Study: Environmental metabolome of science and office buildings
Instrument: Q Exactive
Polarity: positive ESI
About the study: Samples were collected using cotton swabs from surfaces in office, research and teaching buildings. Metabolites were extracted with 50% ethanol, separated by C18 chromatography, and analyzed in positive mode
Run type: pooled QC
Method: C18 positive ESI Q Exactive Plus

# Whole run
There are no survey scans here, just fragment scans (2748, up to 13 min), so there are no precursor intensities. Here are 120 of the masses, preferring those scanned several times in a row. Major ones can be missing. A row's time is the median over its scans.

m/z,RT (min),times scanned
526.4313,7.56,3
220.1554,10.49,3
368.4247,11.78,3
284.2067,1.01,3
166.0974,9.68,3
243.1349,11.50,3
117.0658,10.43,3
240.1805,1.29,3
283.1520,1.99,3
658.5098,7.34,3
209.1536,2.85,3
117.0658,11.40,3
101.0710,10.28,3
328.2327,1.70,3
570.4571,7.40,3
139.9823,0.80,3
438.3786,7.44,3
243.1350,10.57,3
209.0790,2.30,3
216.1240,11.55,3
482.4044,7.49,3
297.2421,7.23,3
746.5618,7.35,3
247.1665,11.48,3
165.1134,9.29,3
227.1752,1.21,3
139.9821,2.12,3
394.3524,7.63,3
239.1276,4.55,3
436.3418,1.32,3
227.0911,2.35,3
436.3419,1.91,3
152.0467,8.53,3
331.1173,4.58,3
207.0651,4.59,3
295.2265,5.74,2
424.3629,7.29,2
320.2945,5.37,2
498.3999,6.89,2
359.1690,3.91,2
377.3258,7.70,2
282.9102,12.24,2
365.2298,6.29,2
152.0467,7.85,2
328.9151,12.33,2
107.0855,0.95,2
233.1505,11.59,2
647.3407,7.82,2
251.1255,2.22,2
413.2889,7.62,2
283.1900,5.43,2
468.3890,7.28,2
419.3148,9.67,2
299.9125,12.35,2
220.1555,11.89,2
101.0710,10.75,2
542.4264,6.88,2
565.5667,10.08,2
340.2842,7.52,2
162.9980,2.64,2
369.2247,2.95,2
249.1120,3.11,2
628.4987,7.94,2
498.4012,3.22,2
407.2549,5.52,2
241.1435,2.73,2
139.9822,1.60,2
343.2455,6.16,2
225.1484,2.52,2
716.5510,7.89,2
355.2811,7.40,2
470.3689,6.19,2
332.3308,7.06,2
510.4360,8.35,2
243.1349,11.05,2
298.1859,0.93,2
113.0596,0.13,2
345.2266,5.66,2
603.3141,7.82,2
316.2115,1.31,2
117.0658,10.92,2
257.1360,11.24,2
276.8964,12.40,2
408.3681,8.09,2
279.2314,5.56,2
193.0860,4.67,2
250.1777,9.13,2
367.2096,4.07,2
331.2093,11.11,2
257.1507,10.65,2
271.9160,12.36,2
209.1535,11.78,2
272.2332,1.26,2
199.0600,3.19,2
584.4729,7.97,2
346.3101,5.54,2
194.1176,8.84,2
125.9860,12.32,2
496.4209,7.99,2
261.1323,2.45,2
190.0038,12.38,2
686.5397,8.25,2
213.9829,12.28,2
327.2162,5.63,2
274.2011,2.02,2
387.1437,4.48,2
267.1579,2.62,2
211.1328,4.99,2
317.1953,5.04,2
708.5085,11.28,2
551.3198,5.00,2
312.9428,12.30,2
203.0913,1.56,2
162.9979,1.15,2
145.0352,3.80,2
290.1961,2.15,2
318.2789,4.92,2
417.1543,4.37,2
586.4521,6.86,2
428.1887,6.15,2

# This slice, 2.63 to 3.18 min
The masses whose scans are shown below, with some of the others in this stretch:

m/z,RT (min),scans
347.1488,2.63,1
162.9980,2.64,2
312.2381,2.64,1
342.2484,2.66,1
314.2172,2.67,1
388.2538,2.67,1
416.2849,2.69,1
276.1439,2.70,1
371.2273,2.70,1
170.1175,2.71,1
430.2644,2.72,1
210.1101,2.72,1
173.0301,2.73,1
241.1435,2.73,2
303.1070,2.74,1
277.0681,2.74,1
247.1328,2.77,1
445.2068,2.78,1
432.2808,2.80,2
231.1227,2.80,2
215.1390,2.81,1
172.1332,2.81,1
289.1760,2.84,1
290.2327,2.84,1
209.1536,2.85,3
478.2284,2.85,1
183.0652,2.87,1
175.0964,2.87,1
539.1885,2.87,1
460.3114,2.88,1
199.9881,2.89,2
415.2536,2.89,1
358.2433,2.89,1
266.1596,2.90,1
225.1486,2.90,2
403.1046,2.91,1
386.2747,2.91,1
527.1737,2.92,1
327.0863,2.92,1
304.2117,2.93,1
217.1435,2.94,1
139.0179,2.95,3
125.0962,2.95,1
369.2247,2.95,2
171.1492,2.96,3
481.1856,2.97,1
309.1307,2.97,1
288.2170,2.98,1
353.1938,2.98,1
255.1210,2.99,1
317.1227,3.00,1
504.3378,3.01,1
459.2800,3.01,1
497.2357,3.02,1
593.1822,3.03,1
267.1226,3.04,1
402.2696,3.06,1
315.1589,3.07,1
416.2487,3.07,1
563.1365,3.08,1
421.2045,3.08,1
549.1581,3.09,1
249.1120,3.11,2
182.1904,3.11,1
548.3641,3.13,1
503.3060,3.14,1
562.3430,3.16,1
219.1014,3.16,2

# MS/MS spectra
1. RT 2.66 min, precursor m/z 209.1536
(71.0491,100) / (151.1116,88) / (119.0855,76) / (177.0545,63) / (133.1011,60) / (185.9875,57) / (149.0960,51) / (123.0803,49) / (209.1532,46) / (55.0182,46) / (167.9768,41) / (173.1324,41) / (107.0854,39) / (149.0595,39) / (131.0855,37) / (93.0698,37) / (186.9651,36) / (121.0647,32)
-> C13H21O2+; most likely C13H20O2 as [M+H]+. No structure assigned. (p = 0.82).
Peak formulas, by exact mass: m/z 209.1532 precursor; m/z 173.1324 C13H17+ (2 H2O lost); m/z 151.1116 C10H15O+ (C3H6O lost); m/z 149.0960 C10H13O+ (C3H8O lost); m/z 133.1011 C10H13+ (C3H8O2 lost); m/z 131.0855 C10H11+; m/z 123.0803 C8H11O+ (C5H10O lost); m/z 121.0647 C8H9O+ (C5H12O lost); m/z 119.0855 C9H11+ (C4H10O2 lost); m/z 107.0854 C8H11+ (C5H10O2 lost); m/z 93.0698 C7H9+ (C6H12O2 lost); m/z 71.0491 C4H7O+ (C9H14O lost); m/z 55.0182 C3H3O+ (C10H18O lost)

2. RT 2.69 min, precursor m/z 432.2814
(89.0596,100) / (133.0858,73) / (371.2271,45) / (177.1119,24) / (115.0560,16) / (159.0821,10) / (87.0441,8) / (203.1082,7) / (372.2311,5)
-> Likely Nonaethylene glycol, OCCOCCOCCOCCOCCOCCOCCOCCOCCO (C18H38O10, [M+NH4]+). (p = 0.85).
Peak formulas, by exact mass: m/z 371.2271 C16H35O9+ (*OCCOCCOCCOCCOCCOCCOCCOCCO); m/z 177.1119 C8H17O4+ (*CCOCCOCCOCCO); m/z 133.0858 C6H13O3+ (*CCOCCOCCO); m/z 89.0596 C4H9O2+ (*CCOCCO); m/z 87.0441 C4H7O2+
Possible structures for C18H38O10 [M+NH4]+ (probability): Nonaethylene glycol, OCCOCCOCCOCCOCCOCCOCCOCCOCCO: 0.85; not listed: 0.15

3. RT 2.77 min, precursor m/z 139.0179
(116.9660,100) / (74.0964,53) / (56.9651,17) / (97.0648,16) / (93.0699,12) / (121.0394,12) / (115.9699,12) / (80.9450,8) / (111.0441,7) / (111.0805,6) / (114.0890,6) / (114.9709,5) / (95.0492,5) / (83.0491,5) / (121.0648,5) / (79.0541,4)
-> No annotation.

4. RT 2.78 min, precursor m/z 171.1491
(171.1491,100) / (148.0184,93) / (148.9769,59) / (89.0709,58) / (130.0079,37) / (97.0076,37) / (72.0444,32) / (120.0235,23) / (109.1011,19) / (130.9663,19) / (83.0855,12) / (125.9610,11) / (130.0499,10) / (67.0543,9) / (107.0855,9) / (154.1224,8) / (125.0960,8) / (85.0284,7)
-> The ion is C9H19N2O+. This scan alone may not settle the call. Much of the strong signal is not assigned to this ion.

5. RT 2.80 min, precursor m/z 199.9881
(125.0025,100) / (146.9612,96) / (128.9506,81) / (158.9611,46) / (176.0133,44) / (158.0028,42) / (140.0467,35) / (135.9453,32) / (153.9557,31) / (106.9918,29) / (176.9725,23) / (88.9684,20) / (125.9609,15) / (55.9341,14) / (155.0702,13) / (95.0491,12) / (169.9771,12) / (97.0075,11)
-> Likely iron adduct ion: FeC5H8N2O3+. (p = 0.95)

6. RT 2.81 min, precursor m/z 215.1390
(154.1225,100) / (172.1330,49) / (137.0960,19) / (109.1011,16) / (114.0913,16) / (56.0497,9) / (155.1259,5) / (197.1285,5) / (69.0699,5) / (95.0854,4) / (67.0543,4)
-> Likely Dethiobiotin, CC1NC(=O)NC1CCCCCC(=O)O (C10H18N2O3, [M+H]+). (p = 0.78).
Peak formulas, by exact mass: m/z 197.1285 C10H17N2O2+ (H2O lost); m/z 172.1330 C9H18NO2+ (HNCO lost); m/z 154.1225 C9H16NO+ (CH3NO2 lost); m/z 137.0960 C9H13O+ (CH6N2O2 lost); m/z 114.0913 C6H12NO+ (C4H7NO2 lost); m/z 109.1011 C8H13+ (C2H6N2O3 lost); m/z 95.0854 C7H11+ (C3H8N2O3 lost); m/z 69.0699 C5H9+ (C5H10N2O3 lost); m/z 67.0543 C5H7+ (C5H12N2O3 lost); m/z 56.0497 C3H6N+ (C7H13NO3 lost)
Possible structures for C10H18N2O3 [M+H]+ (probability): Dethiobiotin, CC1NC(=O)NC1CCCCCC(=O)O: 0.78; not listed: 0.22

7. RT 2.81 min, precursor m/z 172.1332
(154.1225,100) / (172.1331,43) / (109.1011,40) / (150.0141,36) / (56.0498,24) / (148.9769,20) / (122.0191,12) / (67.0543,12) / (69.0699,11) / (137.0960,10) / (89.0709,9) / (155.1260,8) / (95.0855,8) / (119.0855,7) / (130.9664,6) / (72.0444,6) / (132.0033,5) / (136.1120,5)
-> C9H18NO2+; most likely C9H17NO2 as [M+H]+. No structure assigned. (p = 0.73).
Peak formulas, by exact mass: m/z 172.1331 precursor; m/z 154.1225 C9H16NO+ (H2O lost); m/z 137.0960 C9H13O+ (H2O + NH3 lost); m/z 136.1120 C9H14N+ (2 H2O lost); m/z 119.0855 C9H11+ (2 H2O + NH3 lost); m/z 109.1011 C8H13+ (CH5NO2 lost); m/z 95.0855 C7H11+ (C2H7NO2 lost); m/z 72.0444 C3H6NO+ (C6H12O lost); m/z 69.0699 C5H9+ (C4H9NO2 lost); m/z 67.0543 C5H7+ (C4H11NO2 lost); m/z 56.0498 C3H6N+ (C6H12O2 lost)

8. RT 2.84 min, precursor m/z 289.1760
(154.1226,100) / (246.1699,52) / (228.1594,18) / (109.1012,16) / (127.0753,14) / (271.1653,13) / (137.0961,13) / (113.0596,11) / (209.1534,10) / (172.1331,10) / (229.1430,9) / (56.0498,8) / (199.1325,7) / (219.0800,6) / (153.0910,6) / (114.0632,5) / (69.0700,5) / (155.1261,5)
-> C13H25N2O5+; most likely C13H24N2O5 as [M+H]+. No structure assigned. (p = 0.88).
Peak formulas, by exact mass: m/z 271.1653 C13H23N2O4+ (H2O lost); m/z 246.1699 C12H24NO4+ (HNCO lost); m/z 229.1430 C12H21O4+ (CH4N2O lost); m/z 228.1594 C12H22NO3+ (CH3NO2 lost); m/z 199.1325 C11H19O3+ (C2H6N2O2 lost); m/z 172.1331 C9H18NO2+ (C4H7NO3 lost); m/z 154.1226 C9H16NO+ (C4H9NO4 lost); m/z 153.0910 C9H13O2+ (C4H12N2O3 lost); m/z 137.0961 C9H13O+ (C4H12N2O4 lost); m/z 127.0753 C7H11O2+ (C6H14N2O3 lost); m/z 113.0596 C6H9O2+ (C7H16N2O3 lost); m/z 109.1012 C8H13+ (C5H12N2O5 lost); m/z 69.0700 C5H9+; m/z 56.0498 C3H6N+

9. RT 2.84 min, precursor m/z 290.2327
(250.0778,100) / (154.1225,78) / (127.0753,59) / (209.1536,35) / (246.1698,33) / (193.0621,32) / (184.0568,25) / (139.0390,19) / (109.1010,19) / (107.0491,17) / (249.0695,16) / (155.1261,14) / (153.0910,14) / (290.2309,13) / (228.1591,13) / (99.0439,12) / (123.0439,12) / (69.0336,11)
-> By mass alone: 69.0336 C4H5O+.

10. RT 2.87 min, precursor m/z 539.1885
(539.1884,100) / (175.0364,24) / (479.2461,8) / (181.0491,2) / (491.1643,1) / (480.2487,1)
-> C27H32NaO10+; most likely C27H32O10 as [M+Na]+. No structure assigned. (p = 0.74).
Peak formulas, by exact mass: m/z 539.1884 precursor; m/z 181.0491 C9H9O4+; m/z 175.0364 C8H8NaO3+
Possible structures for C27H32O10 [M+Na]+ (probability): COc1cc(C(O)C(CO)Oc2ccc(C(O)C(CO)c3ccc(O)c(OC)c3)cc2OC)ccc1O: 0.24; not listed: 0.76

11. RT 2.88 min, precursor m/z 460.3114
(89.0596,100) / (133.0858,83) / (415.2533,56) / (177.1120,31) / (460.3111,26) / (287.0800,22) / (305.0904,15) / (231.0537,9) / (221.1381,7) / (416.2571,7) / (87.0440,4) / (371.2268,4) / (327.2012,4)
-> Tentatively PEG-10EO, CCOCCOCCOCCOCCOCCOCCOCCOCCOCCO (C20H42O10, [M+NH4]+). (p = 0.54). Class: Organooxygen compounds.
Peak formulas, by exact mass: m/z 460.3111 precursor; m/z 415.2533 C18H39O10+ (C2H7N lost); m/z 371.2268 C16H35O9+ (C4H11NO lost); m/z 327.2012 C14H31O8+ (C6H15NO2 lost); m/z 221.1381 C10H21O5+; m/z 177.1120 C8H17O4+; m/z 133.0858 C6H13O3+; m/z 89.0596 C4H9O2+; m/z 87.0440 C4H7O2+
Possible structures for C20H42O10 [M+NH4]+ (probability): PEG-10EO, CCOCCOCCOCCOCCOCCOCCOCCOCCOCCO: 0.54; not listed: 0.46

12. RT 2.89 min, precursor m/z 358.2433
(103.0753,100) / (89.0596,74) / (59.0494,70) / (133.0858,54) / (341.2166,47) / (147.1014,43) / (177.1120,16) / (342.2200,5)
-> Likely COCCOCCOCCOCCOCCOCCOCCO (C15H32O8, [M+NH4]+). (p = 0.75). Class: Organooxygen compounds.
Peak formulas, by exact mass: m/z 341.2166 C15H33O8+ (NH3 lost); m/z 177.1120 C8H17O4+; m/z 147.1014 C7H15O3+ (*CCOCCOCCOC); m/z 133.0858 C6H13O3+; m/z 103.0753 C5H11O2+ (*CCOCCOC); m/z 89.0596 C4H9O2+; m/z 59.0494 C3H7O+
Possible structures for C15H32O8 [M+NH4]+ (probability): COCCOCCOCCOCCOCCOCCOCCO: 0.75; not listed: 0.25

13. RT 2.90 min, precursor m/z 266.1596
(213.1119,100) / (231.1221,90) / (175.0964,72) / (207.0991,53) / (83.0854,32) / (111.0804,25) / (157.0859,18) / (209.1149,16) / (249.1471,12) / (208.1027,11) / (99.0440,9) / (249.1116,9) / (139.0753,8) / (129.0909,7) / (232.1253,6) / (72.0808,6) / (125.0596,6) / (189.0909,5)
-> Tentatively the lipid MG 8:1;O2 (C11H20O6, [M+NH4]+). (p = 0.91).
Peak formulas, by exact mass: m/z 231.1221 C11H19O5+ (H2O + NH3 lost); m/z 213.1119 C11H17O4+ (2 H2O + NH3 lost); m/z 175.0964 C8H15O4+ (C3H9NO2 lost); m/z 157.0859 C8H13O3+; m/z 139.0753 C8H11O2+; m/z 129.0909 C7H13O2+ (C4H11NO4 lost); m/z 125.0596 C7H9O2+; m/z 111.0804 C7H11O+; m/z 99.0440 C5H7O2+; m/z 83.0854 C6H11+ (C5H13NO6 lost)

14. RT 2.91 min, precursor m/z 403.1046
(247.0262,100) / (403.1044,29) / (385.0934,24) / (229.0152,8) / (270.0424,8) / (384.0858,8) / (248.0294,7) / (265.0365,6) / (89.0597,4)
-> Likely iron adduct ion: FeC16H27O8+. (p = 0.64)

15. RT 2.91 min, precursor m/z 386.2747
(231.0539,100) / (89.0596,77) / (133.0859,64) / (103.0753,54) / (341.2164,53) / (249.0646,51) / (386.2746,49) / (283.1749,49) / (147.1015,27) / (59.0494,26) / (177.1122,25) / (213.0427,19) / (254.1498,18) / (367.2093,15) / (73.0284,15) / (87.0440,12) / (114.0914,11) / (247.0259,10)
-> C17H40NO8+; most likely C17H36O8 as [M+NH4]+. No structure assigned. (p = 0.77).
Peak formulas, by exact mass: m/z 386.2746 precursor; m/z 341.2164 C15H33O8+ (C2H7N lost); m/z 283.1749 C12H27O7+ (C5H13NO lost); m/z 177.1122 C8H17O4+; m/z 147.1015 C7H15O3+; m/z 133.0859 C6H13O3+; m/z 103.0753 C5H11O2+; m/z 89.0596 C4H9O2+; m/z 87.0440 C4H7O2+; m/z 73.0284 C3H5O2+; m/z 59.0494 C3H7O+

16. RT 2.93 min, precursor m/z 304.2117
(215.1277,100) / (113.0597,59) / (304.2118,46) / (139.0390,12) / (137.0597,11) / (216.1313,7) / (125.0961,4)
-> Best ion formula, uncertain: C15H30NO5+. This scan alone may not settle the call. (p = 0.77).
Peak formulas, by exact mass: m/z 304.2118 precursor; m/z 215.1277 C11H19O4+ (C4H11NO lost); m/z 139.0390 C7H7O3+; m/z 137.0597 C8H9O2+; m/z 125.0961 C8H13O+ (C7H17NO4 lost); m/z 113.0597 C6H9O2+ (C9H21NO3 lost)

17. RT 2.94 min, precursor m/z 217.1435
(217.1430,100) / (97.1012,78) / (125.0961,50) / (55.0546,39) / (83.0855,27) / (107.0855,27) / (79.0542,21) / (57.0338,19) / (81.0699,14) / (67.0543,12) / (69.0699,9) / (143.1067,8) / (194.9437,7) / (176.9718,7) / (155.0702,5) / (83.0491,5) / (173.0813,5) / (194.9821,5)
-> Tentatively the lipid MG 8:0;O (C11H22O5, [M+H-H2O]+). (p = 0.78).
Peak formulas, by exact mass: m/z 217.1430 precursor; m/z 173.0813 C8H13O4+ (C3H8 lost); m/z 155.0702 C8H11O3+; m/z 143.1067 C8H15O2+ (C3H6O2 lost); m/z 125.0961 C8H13O+ (C3H8O3 lost); m/z 107.0855 C8H11+; m/z 97.1012 C7H13+ (C4H8O4 lost); m/z 83.0855 C6H11+ (C5H10O4 lost); m/z 83.0491 C5H7O+ (C6H14O3 lost); m/z 81.0699 C6H9+ (C5H12O4 lost); m/z 79.0542 C6H7+; m/z 69.0699 C5H9+ (C6H12O4 lost); m/z 67.0543 C5H7+ (C6H14O4 lost); m/z 57.0338 C3H5O+ (C8H16O3 lost); m/z 55.0546 C4H7+ (C7H14O4 lost)

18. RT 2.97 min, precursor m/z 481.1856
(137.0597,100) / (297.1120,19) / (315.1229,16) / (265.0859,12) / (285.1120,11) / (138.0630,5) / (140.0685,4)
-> Best ion formula, uncertain: C27H29O8+. (p = 0.86).
Peak formulas, by exact mass: m/z 315.1229 C18H19O5+ (C9H10O3 lost); m/z 297.1120 C18H17O4+ (C9H12O4 lost); m/z 285.1120 C17H17O4+ (C10H12O4 lost); m/z 265.0859 C17H13O3+; m/z 137.0597 C8H9O2+

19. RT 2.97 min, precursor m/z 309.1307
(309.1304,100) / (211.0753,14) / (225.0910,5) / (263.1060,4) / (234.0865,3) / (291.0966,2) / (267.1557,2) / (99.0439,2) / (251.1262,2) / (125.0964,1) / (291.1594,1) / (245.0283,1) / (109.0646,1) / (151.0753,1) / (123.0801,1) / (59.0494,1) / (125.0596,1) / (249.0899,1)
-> The ion is C14H22NaO6+. This scan alone may not settle the call.

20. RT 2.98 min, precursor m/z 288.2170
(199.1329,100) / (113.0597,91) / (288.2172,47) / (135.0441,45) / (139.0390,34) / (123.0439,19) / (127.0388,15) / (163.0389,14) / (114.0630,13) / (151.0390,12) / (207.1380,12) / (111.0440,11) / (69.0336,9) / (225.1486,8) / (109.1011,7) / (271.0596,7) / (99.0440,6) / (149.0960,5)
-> Best ion formula, uncertain: C15H30NO4+. (p = 0.70).
Peak formulas, by exact mass: m/z 288.2172 precursor; m/z 225.1486 C13H21O3+; m/z 207.1380 C13H19O2+; m/z 199.1329 C11H19O3+ (C4H11NO lost); m/z 149.0960 C10H13O+; m/z 139.0390 C7H7O3+; m/z 135.0441 C8H7O2+; m/z 127.0388 C6H7O3+; m/z 123.0439 C7H7O2+; m/z 113.0597 C6H9O2+ (C9H21NO2 lost); m/z 111.0440 C6H7O2+; m/z 109.1011 C8H13+ (C7H17NO4 lost); m/z 99.0440 C5H7O2+ (C10H23NO2 lost); m/z 69.0336 C4H5O+

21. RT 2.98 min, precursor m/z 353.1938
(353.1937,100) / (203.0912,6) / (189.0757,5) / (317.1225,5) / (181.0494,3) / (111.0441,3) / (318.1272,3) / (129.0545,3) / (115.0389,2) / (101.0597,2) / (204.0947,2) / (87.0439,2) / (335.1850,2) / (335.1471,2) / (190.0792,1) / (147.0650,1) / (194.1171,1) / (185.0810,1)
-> C17H30NaO6+; most likely C17H30O6 as [M+Na]+. No structure assigned. This scan alone may not settle the call. (p = 0.77).
Peak formulas, by exact mass: m/z 353.1937 precursor; m/z 203.0912 C9H15O5+ (C8H15NaO lost); m/z 189.0757 C8H13O5+ (C9H17NaO lost); m/z 185.0810 C9H13O4+ (C8H17NaO2 lost); m/z 181.0494 C9H9O4+; m/z 147.0650 C6H11O4+; m/z 129.0545 C6H9O3+; m/z 115.0389 C5H7O3+; m/z 111.0441 C6H7O2+; m/z 101.0597 C5H9O2+; m/z 87.0439 C4H7O2+

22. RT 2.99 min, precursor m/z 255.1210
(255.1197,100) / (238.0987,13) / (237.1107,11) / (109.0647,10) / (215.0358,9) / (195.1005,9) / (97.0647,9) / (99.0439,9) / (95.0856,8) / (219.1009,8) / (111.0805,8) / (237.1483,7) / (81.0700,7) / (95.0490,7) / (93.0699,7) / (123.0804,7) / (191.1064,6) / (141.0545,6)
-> Best ion formula, uncertain: C11H20NaO5+. This ion alone may not settle the call. (p = 0.60).
Peak formulas, by exact mass: m/z 255.1197 precursor; m/z 195.1005 C11H15O3+; m/z 141.0545 C7H9O3+; m/z 123.0804 C8H11O+; m/z 111.0805 C7H11O+ (C4H9NaO4 lost); m/z 109.0647 C7H9O+; m/z 99.0439 C5H7O2+ (C6H13NaO3 lost); m/z 97.0647 C6H9O+ (C5H11NaO4 lost); m/z 95.0856 C7H11+ (C4H9NaO5 lost); m/z 95.0490 C6H7O+; m/z 93.0699 C7H9+; m/z 81.0700 C6H9+ (C5H11NaO5 lost)

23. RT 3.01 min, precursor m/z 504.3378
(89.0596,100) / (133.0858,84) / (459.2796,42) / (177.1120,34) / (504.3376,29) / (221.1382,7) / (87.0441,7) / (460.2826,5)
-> Tentatively CCOCCOCCOCCOCCOCCOCCOCCOCCOCCOCCO (C22H46O11, [M+NH4]+). (p = 0.64).
Peak formulas, by exact mass: m/z 504.3376 precursor; m/z 459.2796 C20H43O11+ (C2H7N lost); m/z 221.1382 C10H21O5+; m/z 177.1120 C8H17O4+; m/z 133.0858 C6H13O3+; m/z 89.0596 C4H9O2+; m/z 87.0441 C4H7O2+
Possible structures for C22H46O11 [M+NH4]+ (probability): CCOCCOCCOCCOCCOCCOCCOCCOCCOCCOCCO: 0.64; OCCOCCOCCOCCOCCCCOCCOCCOCCOCCOCCO: 0.03; not listed: 0.33

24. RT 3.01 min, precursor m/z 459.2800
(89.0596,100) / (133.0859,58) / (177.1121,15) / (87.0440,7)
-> Formula C20H42O11, ion [M+H]+. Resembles decaethylene glycol (OCCOCCOCCOCCOCCOCCOCCOCCOCCOCCO) but not peak for peak; possibly an isomer.
Peak formulas, by exact mass: m/z 177.1121 C8H17O4+; m/z 133.0859 C6H13O3+; m/z 89.0596 C4H9O2+; m/z 87.0440 C4H7O2+

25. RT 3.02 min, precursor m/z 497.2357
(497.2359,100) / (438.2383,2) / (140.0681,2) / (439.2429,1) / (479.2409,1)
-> Appears at about the same time as scan 24, and together they fit one molecule, C20H42O11, as [M+H]+ there and [M+K]+ here. So this ion is probably C20H42KO11+.

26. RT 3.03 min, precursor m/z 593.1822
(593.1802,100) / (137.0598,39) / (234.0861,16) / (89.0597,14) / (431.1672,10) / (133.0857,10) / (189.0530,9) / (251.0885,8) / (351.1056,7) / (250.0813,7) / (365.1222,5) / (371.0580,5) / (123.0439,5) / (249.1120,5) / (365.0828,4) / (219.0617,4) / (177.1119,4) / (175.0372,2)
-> C26H34NaO14+; most likely C26H34O14 as [M+Na]+. No structure assigned. This scan alone may not settle the call. (p = 0.72).
Peak formulas, by exact mass: m/z 593.1802 precursor; m/z 431.1672 C21H28NaO8+ (C5H6O6 lost); m/z 371.0580 C13H16NaO11+; m/z 365.1222 C18H21O8+; m/z 351.1056 C15H20NaO8+; m/z 251.0885 C11H16NaO5+; m/z 250.0813 C11H15NaO5+•; m/z 249.1120 C14H17O4+; m/z 234.0861 C11H15NaO4+•; m/z 219.0617 C10H12NaO4+; m/z 189.0530 C9H10NaO3+; m/z 177.1119 C8H17O4+; m/z 175.0372 C8H8NaO3+; m/z 137.0598 C8H9O2+; m/z 133.0857 C6H13O3+; m/z 123.0439 C7H7O2+; m/z 89.0597 C4H9O2+

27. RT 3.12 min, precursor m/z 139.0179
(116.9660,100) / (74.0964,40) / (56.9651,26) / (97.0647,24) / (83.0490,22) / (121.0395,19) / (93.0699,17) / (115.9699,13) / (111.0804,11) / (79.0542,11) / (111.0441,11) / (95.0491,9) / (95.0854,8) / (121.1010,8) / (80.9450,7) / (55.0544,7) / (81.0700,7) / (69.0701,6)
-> Unassigned.

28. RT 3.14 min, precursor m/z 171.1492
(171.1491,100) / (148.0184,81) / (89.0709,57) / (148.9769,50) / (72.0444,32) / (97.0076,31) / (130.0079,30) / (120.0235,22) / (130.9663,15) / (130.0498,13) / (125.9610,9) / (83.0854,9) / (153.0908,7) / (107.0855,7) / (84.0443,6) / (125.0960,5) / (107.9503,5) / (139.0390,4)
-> Best ion formula, uncertain: C9H19N2O+. This scan alone may not settle the call. Much of the strong signal is not assigned to this ion.

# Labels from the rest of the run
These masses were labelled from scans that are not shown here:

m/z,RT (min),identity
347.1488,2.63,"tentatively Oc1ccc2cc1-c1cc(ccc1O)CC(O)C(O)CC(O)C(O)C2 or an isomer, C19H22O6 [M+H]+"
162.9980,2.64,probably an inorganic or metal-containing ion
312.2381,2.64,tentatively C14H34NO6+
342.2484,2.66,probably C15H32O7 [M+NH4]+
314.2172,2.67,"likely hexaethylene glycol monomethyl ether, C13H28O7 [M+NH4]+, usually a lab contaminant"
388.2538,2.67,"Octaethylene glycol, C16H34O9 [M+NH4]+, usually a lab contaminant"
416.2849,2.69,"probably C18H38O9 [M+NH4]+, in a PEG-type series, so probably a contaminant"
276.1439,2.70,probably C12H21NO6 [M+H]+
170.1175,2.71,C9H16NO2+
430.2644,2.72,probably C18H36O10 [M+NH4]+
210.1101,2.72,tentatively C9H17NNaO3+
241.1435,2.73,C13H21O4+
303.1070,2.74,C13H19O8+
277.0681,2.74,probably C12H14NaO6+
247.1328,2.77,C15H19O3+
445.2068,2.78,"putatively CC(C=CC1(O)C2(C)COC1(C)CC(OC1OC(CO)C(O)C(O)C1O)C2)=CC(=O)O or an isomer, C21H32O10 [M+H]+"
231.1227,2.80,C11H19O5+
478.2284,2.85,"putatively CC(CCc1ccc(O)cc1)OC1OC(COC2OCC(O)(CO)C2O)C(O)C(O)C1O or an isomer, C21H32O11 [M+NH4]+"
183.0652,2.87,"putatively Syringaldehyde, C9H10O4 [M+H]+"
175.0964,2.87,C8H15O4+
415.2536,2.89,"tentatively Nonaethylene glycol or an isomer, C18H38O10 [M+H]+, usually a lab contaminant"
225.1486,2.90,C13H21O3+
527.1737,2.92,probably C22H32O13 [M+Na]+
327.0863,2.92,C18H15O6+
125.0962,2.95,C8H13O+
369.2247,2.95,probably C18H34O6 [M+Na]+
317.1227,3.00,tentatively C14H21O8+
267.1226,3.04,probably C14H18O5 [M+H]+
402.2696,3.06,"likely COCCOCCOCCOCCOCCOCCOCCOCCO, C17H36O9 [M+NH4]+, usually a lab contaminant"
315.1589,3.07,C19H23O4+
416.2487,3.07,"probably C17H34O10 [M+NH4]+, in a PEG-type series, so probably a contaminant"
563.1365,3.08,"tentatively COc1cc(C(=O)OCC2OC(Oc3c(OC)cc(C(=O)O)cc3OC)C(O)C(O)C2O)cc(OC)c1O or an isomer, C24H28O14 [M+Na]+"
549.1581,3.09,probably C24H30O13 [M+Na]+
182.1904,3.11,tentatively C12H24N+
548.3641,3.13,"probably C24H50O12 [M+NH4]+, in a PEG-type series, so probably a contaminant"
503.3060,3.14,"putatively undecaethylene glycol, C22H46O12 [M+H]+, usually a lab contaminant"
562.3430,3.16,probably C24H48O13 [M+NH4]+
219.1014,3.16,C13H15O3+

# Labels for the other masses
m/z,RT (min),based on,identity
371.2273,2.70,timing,"probably [M+H]+ of the molecule that gives 388.2538 (Octaethylene glycol), usually a lab contaminant"
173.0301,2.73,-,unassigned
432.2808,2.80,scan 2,"likely Nonaethylene glycol, C18H38O10 [M+NH4]+, usually a lab contaminant"
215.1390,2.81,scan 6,"likely Dethiobiotin, C10H18N2O3 [M+H]+"
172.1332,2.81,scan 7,probably C9H17NO2 [M+H]+
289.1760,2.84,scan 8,probably C13H24N2O5 [M+H]+
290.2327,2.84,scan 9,unassigned
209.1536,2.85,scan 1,probably C13H20O2 [M+H]+
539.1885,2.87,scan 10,probably C27H32O10 [M+Na]+
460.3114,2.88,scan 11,"tentatively PEG-10EO, C20H42O10 [M+NH4]+, usually a lab contaminant"
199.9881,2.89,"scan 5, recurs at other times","probably an iron adduct ion (perhaps background, or a peak's tail)"
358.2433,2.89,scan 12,"likely COCCOCCOCCOCCOCCOCCOCCO, C15H32O8 [M+NH4]+, usually a lab contaminant"
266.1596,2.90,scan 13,"tentatively MG 8:1;O2, C11H20O6 [M+NH4]+"
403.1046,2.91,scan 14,probably an iron adduct ion
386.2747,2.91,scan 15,probably C17H36O8 [M+NH4]+
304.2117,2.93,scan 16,tentatively C15H30NO5+
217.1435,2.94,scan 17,"tentatively MG 8:0;O, C11H22O5 [M+H-H2O]+"
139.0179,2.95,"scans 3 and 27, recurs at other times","unassigned (perhaps background, or a peak's tail)"
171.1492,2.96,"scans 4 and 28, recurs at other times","probably C9H19N2O+ (the spectrum may be mixed) (perhaps background, or a peak's tail)"
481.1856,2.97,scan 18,tentatively C27H29O8+
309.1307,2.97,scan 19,probably C14H22NaO6+
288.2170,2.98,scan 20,tentatively C15H30NO4+
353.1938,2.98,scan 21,probably C17H30O6 [M+Na]+
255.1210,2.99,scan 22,tentatively C11H20NaO5+
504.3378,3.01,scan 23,"tentatively CCOCCOCCOCCOCCOCCOCCOCCOCCOCCOCCO, C22H46O11 [M+NH4]+, usually a lab contaminant"
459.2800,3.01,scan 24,"tentatively decaethylene glycol or an isomer, C20H42O11 [M+H]+, usually a lab contaminant"
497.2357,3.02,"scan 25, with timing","probably [M+K]+ of the molecule that gives 459.2800 (tentatively decaethylene glycol or an isomer), usually a lab contaminant"
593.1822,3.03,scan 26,probably C26H34O14 [M+Na]+
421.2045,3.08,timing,"probably [M+Na]+ of the molecule that gives 416.2487 (C17H34O10), in a PEG-type series, so probably a contaminant"
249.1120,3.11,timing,probably [M+H-H2O]+ of the molecule that gives 267.1226 (C14H18O5)

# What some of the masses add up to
- At 2.67 min, 2 masses probably come from one molecule, Octaethylene glycol (C16H34O9), usually a lab contaminant: 388.2538 [M+NH4]+ and 371.2273 [M+H]+.
- At 3.01 min, 2 masses probably come from one molecule, tentatively decaethylene glycol or an isomer (C20H42O11), usually a lab contaminant: 459.2800 [M+H]+ and 497.2357 [M+K]+.
- At 3.04 min, 2 masses probably come from one molecule, C14H18O5: 267.1226 [M+H]+ and 249.1120 [M+H-H2O]+.
- At 3.07 min, 2 masses probably come from one molecule, C17H34O10, in a PEG-type series, so probably a contaminant: 416.2487 [M+NH4]+ and 421.2045 [M+Na]+.